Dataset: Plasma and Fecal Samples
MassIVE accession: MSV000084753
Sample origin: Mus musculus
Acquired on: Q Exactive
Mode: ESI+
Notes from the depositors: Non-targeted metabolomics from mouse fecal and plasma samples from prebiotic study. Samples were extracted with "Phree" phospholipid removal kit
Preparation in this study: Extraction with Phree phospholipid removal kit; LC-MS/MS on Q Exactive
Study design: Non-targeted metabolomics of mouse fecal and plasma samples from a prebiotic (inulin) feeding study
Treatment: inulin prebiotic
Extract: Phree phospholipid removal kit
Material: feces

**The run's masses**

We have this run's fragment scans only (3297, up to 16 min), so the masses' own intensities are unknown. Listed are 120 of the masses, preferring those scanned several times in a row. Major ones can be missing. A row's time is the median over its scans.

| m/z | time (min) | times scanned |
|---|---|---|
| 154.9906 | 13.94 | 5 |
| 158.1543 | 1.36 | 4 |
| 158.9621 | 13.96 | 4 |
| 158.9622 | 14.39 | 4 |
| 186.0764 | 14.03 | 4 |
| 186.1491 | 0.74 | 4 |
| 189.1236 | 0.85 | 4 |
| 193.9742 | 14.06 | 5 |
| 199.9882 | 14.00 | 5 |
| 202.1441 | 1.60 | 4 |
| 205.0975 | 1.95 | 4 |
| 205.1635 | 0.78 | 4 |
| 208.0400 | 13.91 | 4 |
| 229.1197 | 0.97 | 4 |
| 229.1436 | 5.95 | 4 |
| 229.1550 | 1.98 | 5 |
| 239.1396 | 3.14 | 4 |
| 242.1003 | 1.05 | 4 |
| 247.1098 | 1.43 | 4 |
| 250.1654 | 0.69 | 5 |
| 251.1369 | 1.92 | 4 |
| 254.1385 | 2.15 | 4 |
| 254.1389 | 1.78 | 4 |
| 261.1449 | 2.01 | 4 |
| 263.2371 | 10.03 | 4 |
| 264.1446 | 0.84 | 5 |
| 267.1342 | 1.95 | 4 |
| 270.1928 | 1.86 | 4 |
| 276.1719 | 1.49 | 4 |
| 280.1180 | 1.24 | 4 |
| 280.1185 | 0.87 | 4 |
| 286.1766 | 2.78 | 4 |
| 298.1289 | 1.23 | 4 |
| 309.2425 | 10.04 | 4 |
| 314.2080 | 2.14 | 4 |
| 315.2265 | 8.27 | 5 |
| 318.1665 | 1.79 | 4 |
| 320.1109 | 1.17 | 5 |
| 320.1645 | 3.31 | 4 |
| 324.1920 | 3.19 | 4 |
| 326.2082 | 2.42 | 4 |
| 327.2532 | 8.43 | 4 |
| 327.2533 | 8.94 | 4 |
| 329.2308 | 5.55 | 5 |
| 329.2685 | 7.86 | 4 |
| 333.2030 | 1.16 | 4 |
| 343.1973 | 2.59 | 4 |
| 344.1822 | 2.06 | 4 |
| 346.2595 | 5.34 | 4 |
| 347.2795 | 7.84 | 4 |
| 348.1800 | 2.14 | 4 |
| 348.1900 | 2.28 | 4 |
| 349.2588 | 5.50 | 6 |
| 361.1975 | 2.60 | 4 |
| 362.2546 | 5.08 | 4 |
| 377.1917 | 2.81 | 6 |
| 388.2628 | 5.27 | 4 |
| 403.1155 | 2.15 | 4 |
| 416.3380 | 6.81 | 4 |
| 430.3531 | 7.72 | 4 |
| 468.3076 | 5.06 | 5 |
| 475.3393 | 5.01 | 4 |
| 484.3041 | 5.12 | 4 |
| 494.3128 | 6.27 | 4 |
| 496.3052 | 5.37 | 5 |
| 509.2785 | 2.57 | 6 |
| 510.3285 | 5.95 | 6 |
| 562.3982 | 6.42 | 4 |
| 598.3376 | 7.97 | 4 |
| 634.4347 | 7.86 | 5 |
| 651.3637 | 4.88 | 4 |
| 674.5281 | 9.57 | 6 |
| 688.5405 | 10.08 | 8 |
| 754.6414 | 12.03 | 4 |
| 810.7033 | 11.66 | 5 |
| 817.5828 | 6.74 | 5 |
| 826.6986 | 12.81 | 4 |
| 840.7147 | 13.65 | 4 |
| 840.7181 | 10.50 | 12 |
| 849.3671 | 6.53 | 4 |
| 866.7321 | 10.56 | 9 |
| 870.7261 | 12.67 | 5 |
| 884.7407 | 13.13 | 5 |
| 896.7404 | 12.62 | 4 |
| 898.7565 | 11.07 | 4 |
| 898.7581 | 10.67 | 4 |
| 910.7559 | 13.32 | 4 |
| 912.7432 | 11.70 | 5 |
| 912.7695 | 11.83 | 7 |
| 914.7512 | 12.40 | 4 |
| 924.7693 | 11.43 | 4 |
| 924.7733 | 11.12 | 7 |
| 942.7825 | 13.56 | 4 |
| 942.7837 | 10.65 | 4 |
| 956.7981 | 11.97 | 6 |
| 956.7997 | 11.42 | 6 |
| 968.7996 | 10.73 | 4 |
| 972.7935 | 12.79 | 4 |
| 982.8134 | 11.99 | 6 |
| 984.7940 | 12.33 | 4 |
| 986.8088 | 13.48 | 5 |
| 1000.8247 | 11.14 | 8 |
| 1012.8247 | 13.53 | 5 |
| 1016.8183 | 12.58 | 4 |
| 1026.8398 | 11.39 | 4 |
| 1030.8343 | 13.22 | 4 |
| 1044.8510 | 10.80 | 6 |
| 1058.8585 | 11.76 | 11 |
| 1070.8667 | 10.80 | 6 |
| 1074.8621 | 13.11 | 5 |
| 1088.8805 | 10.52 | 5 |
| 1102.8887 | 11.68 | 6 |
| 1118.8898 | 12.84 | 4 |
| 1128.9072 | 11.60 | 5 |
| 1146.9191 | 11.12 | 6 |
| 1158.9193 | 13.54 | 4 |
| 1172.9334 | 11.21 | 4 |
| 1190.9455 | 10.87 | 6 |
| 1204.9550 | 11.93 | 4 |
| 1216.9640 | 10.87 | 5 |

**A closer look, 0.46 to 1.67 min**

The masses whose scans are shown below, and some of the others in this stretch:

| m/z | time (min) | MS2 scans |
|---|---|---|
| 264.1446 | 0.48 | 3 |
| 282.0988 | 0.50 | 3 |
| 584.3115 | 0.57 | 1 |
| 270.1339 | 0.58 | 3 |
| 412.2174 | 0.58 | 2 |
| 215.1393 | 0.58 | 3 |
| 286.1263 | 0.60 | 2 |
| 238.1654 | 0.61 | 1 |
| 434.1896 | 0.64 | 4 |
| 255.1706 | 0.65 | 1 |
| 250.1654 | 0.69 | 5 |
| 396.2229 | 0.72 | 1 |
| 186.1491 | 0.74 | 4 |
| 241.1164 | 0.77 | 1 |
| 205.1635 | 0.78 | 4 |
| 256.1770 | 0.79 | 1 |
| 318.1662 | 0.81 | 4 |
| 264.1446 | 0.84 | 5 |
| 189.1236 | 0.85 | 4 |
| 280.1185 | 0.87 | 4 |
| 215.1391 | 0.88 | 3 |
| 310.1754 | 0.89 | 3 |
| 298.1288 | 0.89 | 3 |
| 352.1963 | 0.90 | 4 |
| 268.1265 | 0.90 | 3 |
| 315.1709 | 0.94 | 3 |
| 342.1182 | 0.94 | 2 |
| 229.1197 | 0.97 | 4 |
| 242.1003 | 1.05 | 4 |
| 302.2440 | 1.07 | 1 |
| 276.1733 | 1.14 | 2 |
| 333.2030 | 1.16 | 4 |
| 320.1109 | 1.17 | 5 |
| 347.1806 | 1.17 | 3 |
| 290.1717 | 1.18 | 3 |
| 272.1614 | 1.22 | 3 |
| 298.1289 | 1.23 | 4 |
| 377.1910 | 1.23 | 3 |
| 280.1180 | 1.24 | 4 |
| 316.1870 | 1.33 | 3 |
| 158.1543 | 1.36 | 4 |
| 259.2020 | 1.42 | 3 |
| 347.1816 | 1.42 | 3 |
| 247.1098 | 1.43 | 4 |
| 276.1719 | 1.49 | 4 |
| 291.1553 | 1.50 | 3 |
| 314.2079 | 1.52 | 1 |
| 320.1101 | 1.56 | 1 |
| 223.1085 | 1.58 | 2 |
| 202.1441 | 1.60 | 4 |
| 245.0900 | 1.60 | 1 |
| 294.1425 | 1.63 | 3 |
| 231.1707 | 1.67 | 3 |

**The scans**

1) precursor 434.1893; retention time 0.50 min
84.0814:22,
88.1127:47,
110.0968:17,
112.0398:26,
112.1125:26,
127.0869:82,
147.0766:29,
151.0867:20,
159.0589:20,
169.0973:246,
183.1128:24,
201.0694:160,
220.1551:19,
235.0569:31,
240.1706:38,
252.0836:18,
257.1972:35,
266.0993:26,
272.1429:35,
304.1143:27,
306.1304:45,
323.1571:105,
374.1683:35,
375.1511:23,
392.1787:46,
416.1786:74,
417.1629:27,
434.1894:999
Likely formula C17H31N5O4S2 ([M+H]+, ion C17H32N5O4S2+).
Peaks:
434.1894 = C17H32N5O4S2+ precursor
417.1629 = C17H29N4O4S2+
416.1786 = C17H30N5O3S2+
392.1787 = C15H30N5O3S2+
375.1511 = C15H27N4O3S2+
374.1683 = C15H28N5O2S2+
323.1571 = C12H27N4O2S2+
306.1304 = C12H24N3O2S2+
304.1143 = C12H22N3O2S2+
272.1429 = C12H22N3O2S+
266.0993 = C9H20N3O2S2+
257.1972 = C12H25N4O2+
240.1706 = C12H22N3O2+
183.1128 = C9H15N2O2+
169.0973 = C8H13N2O2+
159.0589 = C6H11N2OS+
151.0867 = C8H11N2O+
147.0766 = C5H11N2O3+
127.0869 = C6H11N2O+
112.1125 = C7H14N+
112.0398 = C5H6NO2+
110.0968 = C7H12N+
88.1127 = C5H14N+
84.0814 = C5H10N+

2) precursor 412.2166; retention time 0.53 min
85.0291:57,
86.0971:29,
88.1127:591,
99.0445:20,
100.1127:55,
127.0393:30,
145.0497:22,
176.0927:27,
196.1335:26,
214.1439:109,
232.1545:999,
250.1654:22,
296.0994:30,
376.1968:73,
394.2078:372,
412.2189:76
Likely formula C17H33NO10 ([M+H]+, ion C17H34NO10+).
Peaks:
412.2189 = C17H34NO10+ precursor
394.2078 = C17H32NO9+
376.1968 = C17H30NO8+
232.1545 = C11H22NO4+
214.1439 = C11H20NO3+
100.1127 = C6H14N+
88.1127 = C5H14N+
85.0291 = C4H5O2+

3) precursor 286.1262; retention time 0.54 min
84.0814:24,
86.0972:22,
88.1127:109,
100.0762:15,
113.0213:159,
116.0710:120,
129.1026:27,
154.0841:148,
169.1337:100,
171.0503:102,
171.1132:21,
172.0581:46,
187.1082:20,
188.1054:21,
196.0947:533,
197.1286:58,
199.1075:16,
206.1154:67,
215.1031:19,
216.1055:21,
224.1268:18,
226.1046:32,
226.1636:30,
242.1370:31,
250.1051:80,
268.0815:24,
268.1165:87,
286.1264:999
Likely formula C11H21NO6 ([M+Na]+, ion C11H21NNaO6+).
Peaks:
286.1264 = C11H21NNaO6+ precursor
268.1165 = C11H19NNaO5+
242.1370 = C10H21NNaO4+
226.1046 = C9H17NNaO4+
206.1154 = C10H17NNaO2+
196.0947 = C8H15NNaO3+
172.0581 = C5H11NNaO4+
154.0841 = C6H13NNaO2+
116.0710 = C5H10NO2+
113.0213 = C3H6NaO3+
88.1127 = C5H14N+
86.0972 = C5H12N+
84.0814 = C5H10N+

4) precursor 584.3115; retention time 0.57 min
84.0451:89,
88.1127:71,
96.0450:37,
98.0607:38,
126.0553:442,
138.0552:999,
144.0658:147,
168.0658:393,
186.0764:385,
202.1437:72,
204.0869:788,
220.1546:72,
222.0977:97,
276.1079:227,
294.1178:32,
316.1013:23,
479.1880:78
Low-mass fragments fit 144.0658 C6H10NO3+, 126.0553 C6H8NO2+, 88.1127 C5H14N+, 84.0451 C4H6NO+. Formula candidates: C26H50NO11S+, score 0.15.

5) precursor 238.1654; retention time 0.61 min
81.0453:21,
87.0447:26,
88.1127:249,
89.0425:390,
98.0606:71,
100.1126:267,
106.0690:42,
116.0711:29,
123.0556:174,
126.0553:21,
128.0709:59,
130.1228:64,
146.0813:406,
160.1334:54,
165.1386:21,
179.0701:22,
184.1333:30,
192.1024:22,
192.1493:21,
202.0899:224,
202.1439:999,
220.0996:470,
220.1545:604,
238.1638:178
Ion formula C10H24NO5+; adduct and structure open. Another ion of the same compound would help confirm this.
Peaks:
238.1638 = C10H24NO5+ precursor
220.1545 = C10H22NO4+
202.1439 = C10H20NO3+
160.1334 = C8H18NO2+
130.1228 = C7H16NO+
128.0709 = C6H10NO2+
100.1126 = C6H14N+
98.0606 = C5H8NO+
88.1127 = C5H14N+

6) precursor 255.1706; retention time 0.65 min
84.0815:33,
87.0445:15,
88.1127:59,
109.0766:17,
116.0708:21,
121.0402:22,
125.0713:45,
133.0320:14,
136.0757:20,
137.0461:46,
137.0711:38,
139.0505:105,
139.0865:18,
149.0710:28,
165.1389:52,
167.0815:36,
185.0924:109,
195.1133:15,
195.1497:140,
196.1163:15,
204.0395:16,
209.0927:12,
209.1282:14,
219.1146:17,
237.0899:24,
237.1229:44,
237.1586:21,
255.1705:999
Tentative composition C13H23N2O3+.
Peaks:
255.1705 = C13H23N2O3+ precursor
209.1282 = C11H17N2O2+
195.1497 = C11H19N2O+
195.1133 = C10H15N2O2+
185.0924 = C8H13N2O3+
167.0815 = C8H11N2O2+
165.1389 = C10H17N2+
139.0865 = C7H11N2O+
139.0505 = C6H7N2O2+
137.0711 = C7H9N2O+
136.0757 = C8H10NO+
125.0713 = C6H9N2O+
121.0402 = C6H5N2O+
116.0708 = C5H10NO2+
109.0766 = C6H9N2+
88.1127 = C5H14N+
87.0445 = C4H7O2+
84.0815 = C5H10N+

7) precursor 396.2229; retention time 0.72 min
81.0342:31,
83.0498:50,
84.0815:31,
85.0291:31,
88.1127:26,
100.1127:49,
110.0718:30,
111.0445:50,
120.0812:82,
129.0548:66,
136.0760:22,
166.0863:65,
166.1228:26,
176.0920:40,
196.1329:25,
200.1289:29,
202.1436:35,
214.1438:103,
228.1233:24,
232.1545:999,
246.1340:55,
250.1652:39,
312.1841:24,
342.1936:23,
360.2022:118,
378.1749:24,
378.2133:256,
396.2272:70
Precursor ion composition C17H34NO9+; no structure assigned.
Peaks:
396.2272 = C17H34NO9+ precursor
378.2133 = C17H32NO8+
360.2022 = C17H30NO7+
246.1340 = C11H20NO5+
232.1545 = C11H22NO4+
214.1438 = C11H20NO3+
166.0863 = C9H12NO2+
129.0548 = C6H9O3+
120.0812 = C8H10N+
111.0445 = C6H7O2+
100.1127 = C6H14N+
83.0498 = C5H7O+

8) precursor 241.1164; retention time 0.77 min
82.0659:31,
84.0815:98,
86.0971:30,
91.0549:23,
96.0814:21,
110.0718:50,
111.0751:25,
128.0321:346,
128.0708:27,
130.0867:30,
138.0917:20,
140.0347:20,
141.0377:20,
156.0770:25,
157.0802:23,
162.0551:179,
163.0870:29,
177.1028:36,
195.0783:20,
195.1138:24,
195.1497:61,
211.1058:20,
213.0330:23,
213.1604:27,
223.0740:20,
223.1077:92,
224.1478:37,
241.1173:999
Likely formula C9H18N2O4 ([M+Na]+, ion C9H18N2NaO4+).

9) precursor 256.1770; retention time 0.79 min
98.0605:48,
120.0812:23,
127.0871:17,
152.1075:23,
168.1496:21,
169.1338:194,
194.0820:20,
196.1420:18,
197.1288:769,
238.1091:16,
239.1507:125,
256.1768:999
Likely formula C11H21N5O2 ([M+H]+, ion C11H22N5O2+). Likely class: Carboxylic acids and derivatives.
Structure candidates for C11H21N5O2 [M+H]+, most likely first:
CC(C)C1NC(=O)C(CCCNC(=N)N)NC1=O (in silico), p=0.15
CC1CC(C(N)=O)NC(=O)C1CCCN=C(N)N, p=0.03
CC1CC(NC(=O)CCCCN=C(N)N)C(=O)N1, p=0.03
something else, p=0.79
Peaks:
256.1768 = C11H22N5O2+ precursor
239.1507 = C11H19N4O2+
197.1288 = C10H17N2O2+
169.1338 = C9H17N2O+
98.0605 = C5H8NO+

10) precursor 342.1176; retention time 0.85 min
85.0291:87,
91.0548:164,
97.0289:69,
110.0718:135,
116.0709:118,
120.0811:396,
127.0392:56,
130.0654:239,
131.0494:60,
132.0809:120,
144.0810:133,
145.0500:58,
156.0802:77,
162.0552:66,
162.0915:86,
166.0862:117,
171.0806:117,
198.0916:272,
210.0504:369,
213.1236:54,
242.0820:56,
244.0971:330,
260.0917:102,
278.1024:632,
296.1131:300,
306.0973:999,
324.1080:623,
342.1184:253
Likely formula C15H19NO8 ([M+H]+, ion C15H20NO8+).
Structure candidates for C15H19NO8 [M+H]+, most likely first:
O=C(O)C(Cc1ccccc1)NC(=O)C1OC(O)C(O)C(O)C1O (in silico), p=0.11
O=CC(O)C(O)C(O)C(O)C(=O)NC(Cc1ccccc1)C(=O)O (in silico), p=0.05
something else, p=0.84
Peaks:
342.1184 = C15H20NO8+ precursor
324.1080 = C15H18NO7+
306.0973 = C15H16NO6+
296.1131 = C14H18NO6+
278.1024 = C14H16NO5+
260.0917 = C14H14NO4+
244.0971 = C14H14NO3+
242.0820 = C14H12NO3+
198.0916 = C13H12NO+
171.0806 = C12H11O+
166.0862 = C9H12NO2+
162.0915 = C10H12NO+
162.0552 = C9H8NO2+
156.0802 = C11H10N+
145.0500 = C6H9O4+
144.0810 = C10H10N+
132.0809 = C9H10N+
131.0494 = C9H7O+
130.0654 = C9H8N+
127.0392 = C6H7O3+
120.0811 = C8H10N+
116.0709 = C5H10NO2+
97.0289 = C5H5O2+
91.0548 = C7H7+
85.0291 = C4H5O2+

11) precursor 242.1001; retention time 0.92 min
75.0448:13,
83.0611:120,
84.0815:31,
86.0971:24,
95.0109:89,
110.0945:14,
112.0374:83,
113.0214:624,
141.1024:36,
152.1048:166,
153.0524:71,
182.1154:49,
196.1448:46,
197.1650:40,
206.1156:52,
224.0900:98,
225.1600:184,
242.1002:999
Likely formula C9H17NO5 ([M+Na]+, ion C9H17NNaO5+).
Structure candidates for C9H17NO5 [M+Na]+, most likely first:
pantothenic acid, CC(C)(CO)C(O)C(=O)NCCC(=O)O, p=0.24
something else, p=0.76
Peaks:
242.1002 = C9H17NNaO5+ precursor
224.0900 = C9H15NNaO4+
153.0524 = C6H10NaO3+
152.1048 = C7H15NNaO+
113.0214 = C3H6NaO3+
112.0374 = C3H7NNaO2+
95.0109 = C3H4NaO2+
84.0815 = C5H10N+

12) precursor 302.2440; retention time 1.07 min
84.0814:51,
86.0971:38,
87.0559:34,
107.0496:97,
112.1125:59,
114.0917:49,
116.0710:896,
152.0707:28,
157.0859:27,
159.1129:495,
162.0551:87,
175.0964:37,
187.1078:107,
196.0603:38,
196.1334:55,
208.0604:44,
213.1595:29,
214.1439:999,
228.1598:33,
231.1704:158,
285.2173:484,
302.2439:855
Likely formula C15H31N3O3 ([M+H]+, ion C15H32N3O3+).
Structure candidates for C15H31N3O3 [M+H]+, most likely first:
NCCCCNCCCNC(=O)CCCCCCC(=O)O (in silico), p=0.07
NCCCNCCCCNC(=O)CCCCCCC(=O)O (in silico), p=0.05
something else, p=0.88
Peaks:
302.2439 = C15H32N3O3+ precursor
285.2173 = C15H29N2O3+
231.1704 = C11H23N2O3+
214.1439 = C11H20NO3+
187.1078 = C8H15N2O3+
159.1129 = C7H15N2O2+
116.0710 = C5H10NO2+
114.0917 = C6H12NO+
112.1125 = C7H14N+
107.0496 = C7H7O+
84.0814 = C5H10N+

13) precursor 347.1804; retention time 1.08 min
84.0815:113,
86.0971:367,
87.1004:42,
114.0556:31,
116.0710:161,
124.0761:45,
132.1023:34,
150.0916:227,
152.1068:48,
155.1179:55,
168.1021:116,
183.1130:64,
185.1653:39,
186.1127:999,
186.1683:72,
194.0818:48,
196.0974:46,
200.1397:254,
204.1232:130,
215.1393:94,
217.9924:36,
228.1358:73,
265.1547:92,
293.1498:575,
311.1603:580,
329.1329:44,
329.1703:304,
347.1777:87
Likely formula C15H26N2O7 ([M+H]+, ion C15H27N2O7+).
Peaks:
329.1703 = C15H25N2O6+
311.1603 = C15H23N2O5+
293.1498 = C15H21N2O4+
265.1547 = C14H21N2O3+
215.1393 = C10H19N2O3+
204.1232 = C9H18NO4+
196.0974 = C10H14NO3+
186.1127 = C9H16NO3+
183.1130 = C9H15N2O2+
168.1021 = C9H14NO2+
155.1179 = C8H15N2O+
152.1068 = C9H14NO+
150.0916 = C9H12NO+
124.0761 = C7H10NO+
116.0710 = C5H10NO2+
86.0971 = C5H12N+
84.0815 = C5H10N+

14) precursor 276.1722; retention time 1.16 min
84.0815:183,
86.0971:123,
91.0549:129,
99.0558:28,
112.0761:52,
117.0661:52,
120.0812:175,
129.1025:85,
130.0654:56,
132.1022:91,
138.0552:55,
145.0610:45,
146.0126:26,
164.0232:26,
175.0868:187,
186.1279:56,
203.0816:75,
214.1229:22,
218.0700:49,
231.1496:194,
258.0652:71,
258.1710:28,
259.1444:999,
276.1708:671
Ion formula C15H22N3O2+; adduct and structure open. Likely class: Carboxylic acids and derivatives.
Structure candidates for C15H21N3O2 [M+H]+, most likely first:
3-(4-aminobutyl)-6-benzylpiperazine-2,5-dione, NCCCCC1NC(=O)C(Cc2ccccc2)NC1=O, p=0.41
something else, p=0.59
Peaks:
276.1708 = C15H22N3O2+ precursor
259.1444 = C15H19N2O2+
231.1496 = C14H19N2O+
203.0816 = C11H11N2O2+
186.1279 = C13H16N+
175.0868 = C10H11N2O+
138.0552 = C7H8NO2+
132.1022 = C6H14NO2+
130.0654 = C9H8N+
129.1025 = C6H13N2O+
120.0812 = C8H10N+
117.0661 = C4H9N2O2+
112.0761 = C6H10NO+
91.0549 = C7H7+
86.0971 = C5H12N+
84.0815 = C5H10N+

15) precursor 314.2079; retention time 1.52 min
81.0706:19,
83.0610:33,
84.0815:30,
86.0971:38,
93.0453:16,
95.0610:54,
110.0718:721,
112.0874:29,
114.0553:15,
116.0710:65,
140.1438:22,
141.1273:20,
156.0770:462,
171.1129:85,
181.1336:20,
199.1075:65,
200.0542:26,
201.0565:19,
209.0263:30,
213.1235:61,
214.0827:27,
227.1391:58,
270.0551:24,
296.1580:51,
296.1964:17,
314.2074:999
Tentative composition C15H28N3O4+. Another ion of the same compound would help confirm this.
Peaks:
314.2074 = C15H28N3O4+ precursor
227.1391 = C11H19N2O3+
213.1235 = C10H17N2O3+
199.1075 = C9H15N2O3+
171.1129 = C8H15N2O2+
156.0770 = C6H10N3O2+
116.0710 = C5H10NO2+
110.0718 = C5H8N3+
95.0610 = C5H7N2+
86.0971 = C5H12N+
84.0815 = C5H10N+
83.0610 = C4H7N2+

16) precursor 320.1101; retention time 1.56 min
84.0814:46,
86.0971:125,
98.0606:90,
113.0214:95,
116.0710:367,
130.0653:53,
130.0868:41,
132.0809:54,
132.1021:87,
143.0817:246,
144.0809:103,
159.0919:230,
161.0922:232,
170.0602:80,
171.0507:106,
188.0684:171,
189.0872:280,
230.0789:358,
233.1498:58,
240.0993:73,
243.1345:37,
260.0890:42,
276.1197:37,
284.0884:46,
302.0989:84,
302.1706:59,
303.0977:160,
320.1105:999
Likely formula C14H19NO6 ([M+Na]+, ion C14H19NNaO6+). Likely class: Carboxylic acids and derivatives.
Structure candidates for C14H19NO6 [M+Na]+, most likely first:
O=C(O)C(Cc1ccccc1)NCC(=O)C(O)C(O)CO, p=0.09
O=CC(NC(Cc1ccccc1)C(=O)O)C(O)C(O)CO (in silico), p=0.09
something else, p=0.82
Peaks:
320.1105 = C14H19NNaO6+ precursor
302.0989 = C14H17NNaO5+
276.1197 = C13H19NNaO4+
260.0890 = C12H15NNaO4+
240.0993 = C13H15NNaO2+
230.0789 = C11H13NNaO3+
188.0684 = C9H11NNaO2+
170.0602 = C11H8NO+
144.0809 = C10H10N+
132.1021 = C6H14NO2+
132.0809 = C9H10N+
130.0868 = C6H12NO2+
130.0653 = C9H8N+
116.0710 = C5H10NO2+
113.0214 = C3H6NaO3+
98.0606 = C5H8NO+
86.0971 = C5H12N+
84.0814 = C5H10N+

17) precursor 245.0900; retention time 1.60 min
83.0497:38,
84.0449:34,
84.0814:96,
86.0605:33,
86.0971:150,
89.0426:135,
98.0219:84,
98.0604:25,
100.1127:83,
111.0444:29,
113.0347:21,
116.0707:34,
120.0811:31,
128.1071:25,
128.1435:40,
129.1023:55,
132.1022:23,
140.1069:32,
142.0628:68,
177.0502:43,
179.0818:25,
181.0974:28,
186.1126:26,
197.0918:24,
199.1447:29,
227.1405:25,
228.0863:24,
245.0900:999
Likely formula C11H14N2O3 ([M+Na]+, ion C11H14N2NaO3+).
Structure candidates for C11H14N2O3 [M+Na]+, most likely first:
Glycyl-phenylalanine, NCC(=O)NC(Cc1ccccc1)C(=O)O, p=0.19
something else, p=0.81
Peaks:
245.0900 = C11H14N2NaO3+ precursor
228.0863 = C11H13N2NaO2+•
197.0918 = C9H13N2O3+
181.0974 = C9H13N2O2+
179.0818 = C9H11N2O2+
142.0628 = C8H9NNa+
140.1069 = C8H14NO+
120.0811 = C8H10N+
116.0707 = C5H10NO2+
113.0347 = C4H5N2O2+
111.0444 = C6H7O2+
98.0604 = C5H8NO+
98.0219 = C2H5NNaO2+
86.0971 = C5H12N+
86.0605 = C4H8NO+
84.0814 = C5H10N+
84.0449 = C4H6NO+
83.0497 = C5H7O+

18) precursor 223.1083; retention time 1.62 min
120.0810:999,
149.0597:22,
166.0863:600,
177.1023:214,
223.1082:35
Comes out with scan 17, and together they fit one molecule, C11H14N2O3, as [M+Na]+ there and [M+H]+ here. C11H14N2O3, seen as [M+H]+. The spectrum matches Glycyl-L-phenylalanine, c1cccc(CC(NC(=O)CN)C(=O)O)c1 (MSI level 2).
Peaks:
223.1082 = C11H15N2O3+ precursor
177.1023 = C10H13N2O+
166.0863 = C9H12NO2+ from *NC(Cc1ccccc1)C(=O)O
149.0597 = C9H9O2+ from *C(Cc1ccccc1)C(=O)O
120.0810 = C8H10N+ phenylalanine immonium

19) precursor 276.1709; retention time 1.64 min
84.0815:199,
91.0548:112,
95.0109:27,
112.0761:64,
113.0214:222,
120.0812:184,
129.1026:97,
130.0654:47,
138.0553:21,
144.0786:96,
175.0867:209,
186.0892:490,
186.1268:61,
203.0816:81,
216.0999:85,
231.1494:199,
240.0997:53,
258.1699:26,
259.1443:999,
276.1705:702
Tentative composition C15H22N3O2+.
Peaks:
276.1705 = C15H22N3O2+ precursor
259.1443 = C15H19N2O2+
231.1494 = C14H19N2O+
203.0816 = C11H11N2O2+
175.0867 = C10H11N2O+
130.0654 = C9H8N+
129.1026 = C6H13N2O+
120.0812 = C8H10N+
113.0214 = C3H3N3O2+•
112.0761 = C6H10NO+
91.0548 = C7H7+
84.0815 = C5H10N+

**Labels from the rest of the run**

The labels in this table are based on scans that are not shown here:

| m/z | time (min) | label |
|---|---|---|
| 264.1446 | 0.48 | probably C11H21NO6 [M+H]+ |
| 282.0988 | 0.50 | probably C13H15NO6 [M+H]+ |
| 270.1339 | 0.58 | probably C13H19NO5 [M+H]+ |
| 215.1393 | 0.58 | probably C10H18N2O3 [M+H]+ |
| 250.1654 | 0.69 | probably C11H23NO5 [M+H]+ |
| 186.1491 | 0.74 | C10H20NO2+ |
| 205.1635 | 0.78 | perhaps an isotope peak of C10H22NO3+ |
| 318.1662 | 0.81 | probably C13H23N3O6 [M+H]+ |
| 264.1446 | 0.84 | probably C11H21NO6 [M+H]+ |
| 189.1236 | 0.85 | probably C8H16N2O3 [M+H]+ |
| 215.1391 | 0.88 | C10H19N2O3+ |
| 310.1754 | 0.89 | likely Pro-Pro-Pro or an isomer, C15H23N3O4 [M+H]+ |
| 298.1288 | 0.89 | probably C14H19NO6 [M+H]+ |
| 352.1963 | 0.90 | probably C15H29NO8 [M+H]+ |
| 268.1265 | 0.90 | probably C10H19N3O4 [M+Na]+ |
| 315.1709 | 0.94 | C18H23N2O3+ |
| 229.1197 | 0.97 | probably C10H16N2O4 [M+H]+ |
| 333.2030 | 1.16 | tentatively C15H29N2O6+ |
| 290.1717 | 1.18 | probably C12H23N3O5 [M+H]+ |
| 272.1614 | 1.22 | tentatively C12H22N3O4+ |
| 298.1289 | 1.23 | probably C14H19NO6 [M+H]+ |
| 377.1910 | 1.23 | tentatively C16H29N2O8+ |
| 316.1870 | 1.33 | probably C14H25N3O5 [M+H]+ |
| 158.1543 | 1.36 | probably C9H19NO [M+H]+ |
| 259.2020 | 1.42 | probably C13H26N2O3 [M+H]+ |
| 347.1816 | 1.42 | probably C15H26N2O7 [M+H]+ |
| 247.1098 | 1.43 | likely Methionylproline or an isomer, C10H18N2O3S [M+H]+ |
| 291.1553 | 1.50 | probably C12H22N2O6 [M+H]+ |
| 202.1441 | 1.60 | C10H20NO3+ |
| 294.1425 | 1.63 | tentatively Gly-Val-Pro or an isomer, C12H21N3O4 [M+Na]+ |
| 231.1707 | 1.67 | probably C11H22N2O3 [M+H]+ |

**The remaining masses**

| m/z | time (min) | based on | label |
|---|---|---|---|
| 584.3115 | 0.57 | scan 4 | unknown |
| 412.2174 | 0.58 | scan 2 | probably C17H33NO10 [M+H]+ |
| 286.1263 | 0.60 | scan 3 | probably C11H21NO6 [M+Na]+ |
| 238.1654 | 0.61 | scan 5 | probably C10H24NO5+ |
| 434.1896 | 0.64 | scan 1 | probably C17H31N5O4S2 [M+H]+ |
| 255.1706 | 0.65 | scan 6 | tentatively C13H23N2O3+ |
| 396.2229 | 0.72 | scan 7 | C17H34NO9+ |
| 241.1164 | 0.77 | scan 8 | probably C9H18N2O4 [M+Na]+ |
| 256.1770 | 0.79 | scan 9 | probably C11H21N5O2 [M+H]+ |
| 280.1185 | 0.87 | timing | probably [M+H-H2O]+ of the molecule that gives 298.1288 (C14H19NO6) |
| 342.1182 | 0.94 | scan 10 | probably C15H19NO8 [M+H]+ |
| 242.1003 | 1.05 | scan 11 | probably C9H17NO5 [M+Na]+ |
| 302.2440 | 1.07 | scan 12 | probably C15H31N3O3 [M+H]+ |
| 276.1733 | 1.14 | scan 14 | C15H22N3O2+ |
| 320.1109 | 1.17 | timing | probably [M+Na]+ of the molecule that gives 298.1289 (C14H19NO6) |
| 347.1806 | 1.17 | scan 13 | probably C15H26N2O7 [M+H]+ |
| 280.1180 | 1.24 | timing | probably [M+H-H2O]+ of the molecule that gives 298.1289 (C14H19NO6) |
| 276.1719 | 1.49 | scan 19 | tentatively C15H22N3O2+ |
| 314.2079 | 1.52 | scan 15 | tentatively C15H28N3O4+ |
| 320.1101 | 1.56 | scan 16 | probably C14H19NO6 [M+Na]+ |
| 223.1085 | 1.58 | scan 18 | putatively Glycyl-L-phenylalanine, C11H14N2O3 [M+H]+ |
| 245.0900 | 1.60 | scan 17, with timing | probably [M+Na]+ of the molecule that gives 223.1085 (putatively Glycyl-L-phenylalanine) |

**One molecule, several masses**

- At 0.89 min, 2 masses probably come from one molecule, C14H19NO6: 298.1288 [M+H]+ and 280.1185 [M+H-H2O]+.
- At 1.23 min, 3 masses probably come from one molecule, C14H19NO6: 298.1289 [M+H]+, 320.1109 [M+Na]+ and 280.1180 [M+H-H2O]+.
- At 1.58 min, 2 masses probably come from one molecule, putatively Glycyl-L-phenylalanine (C11H14N2O3): 223.1085 [M+H]+ and 245.0900 [M+Na]+.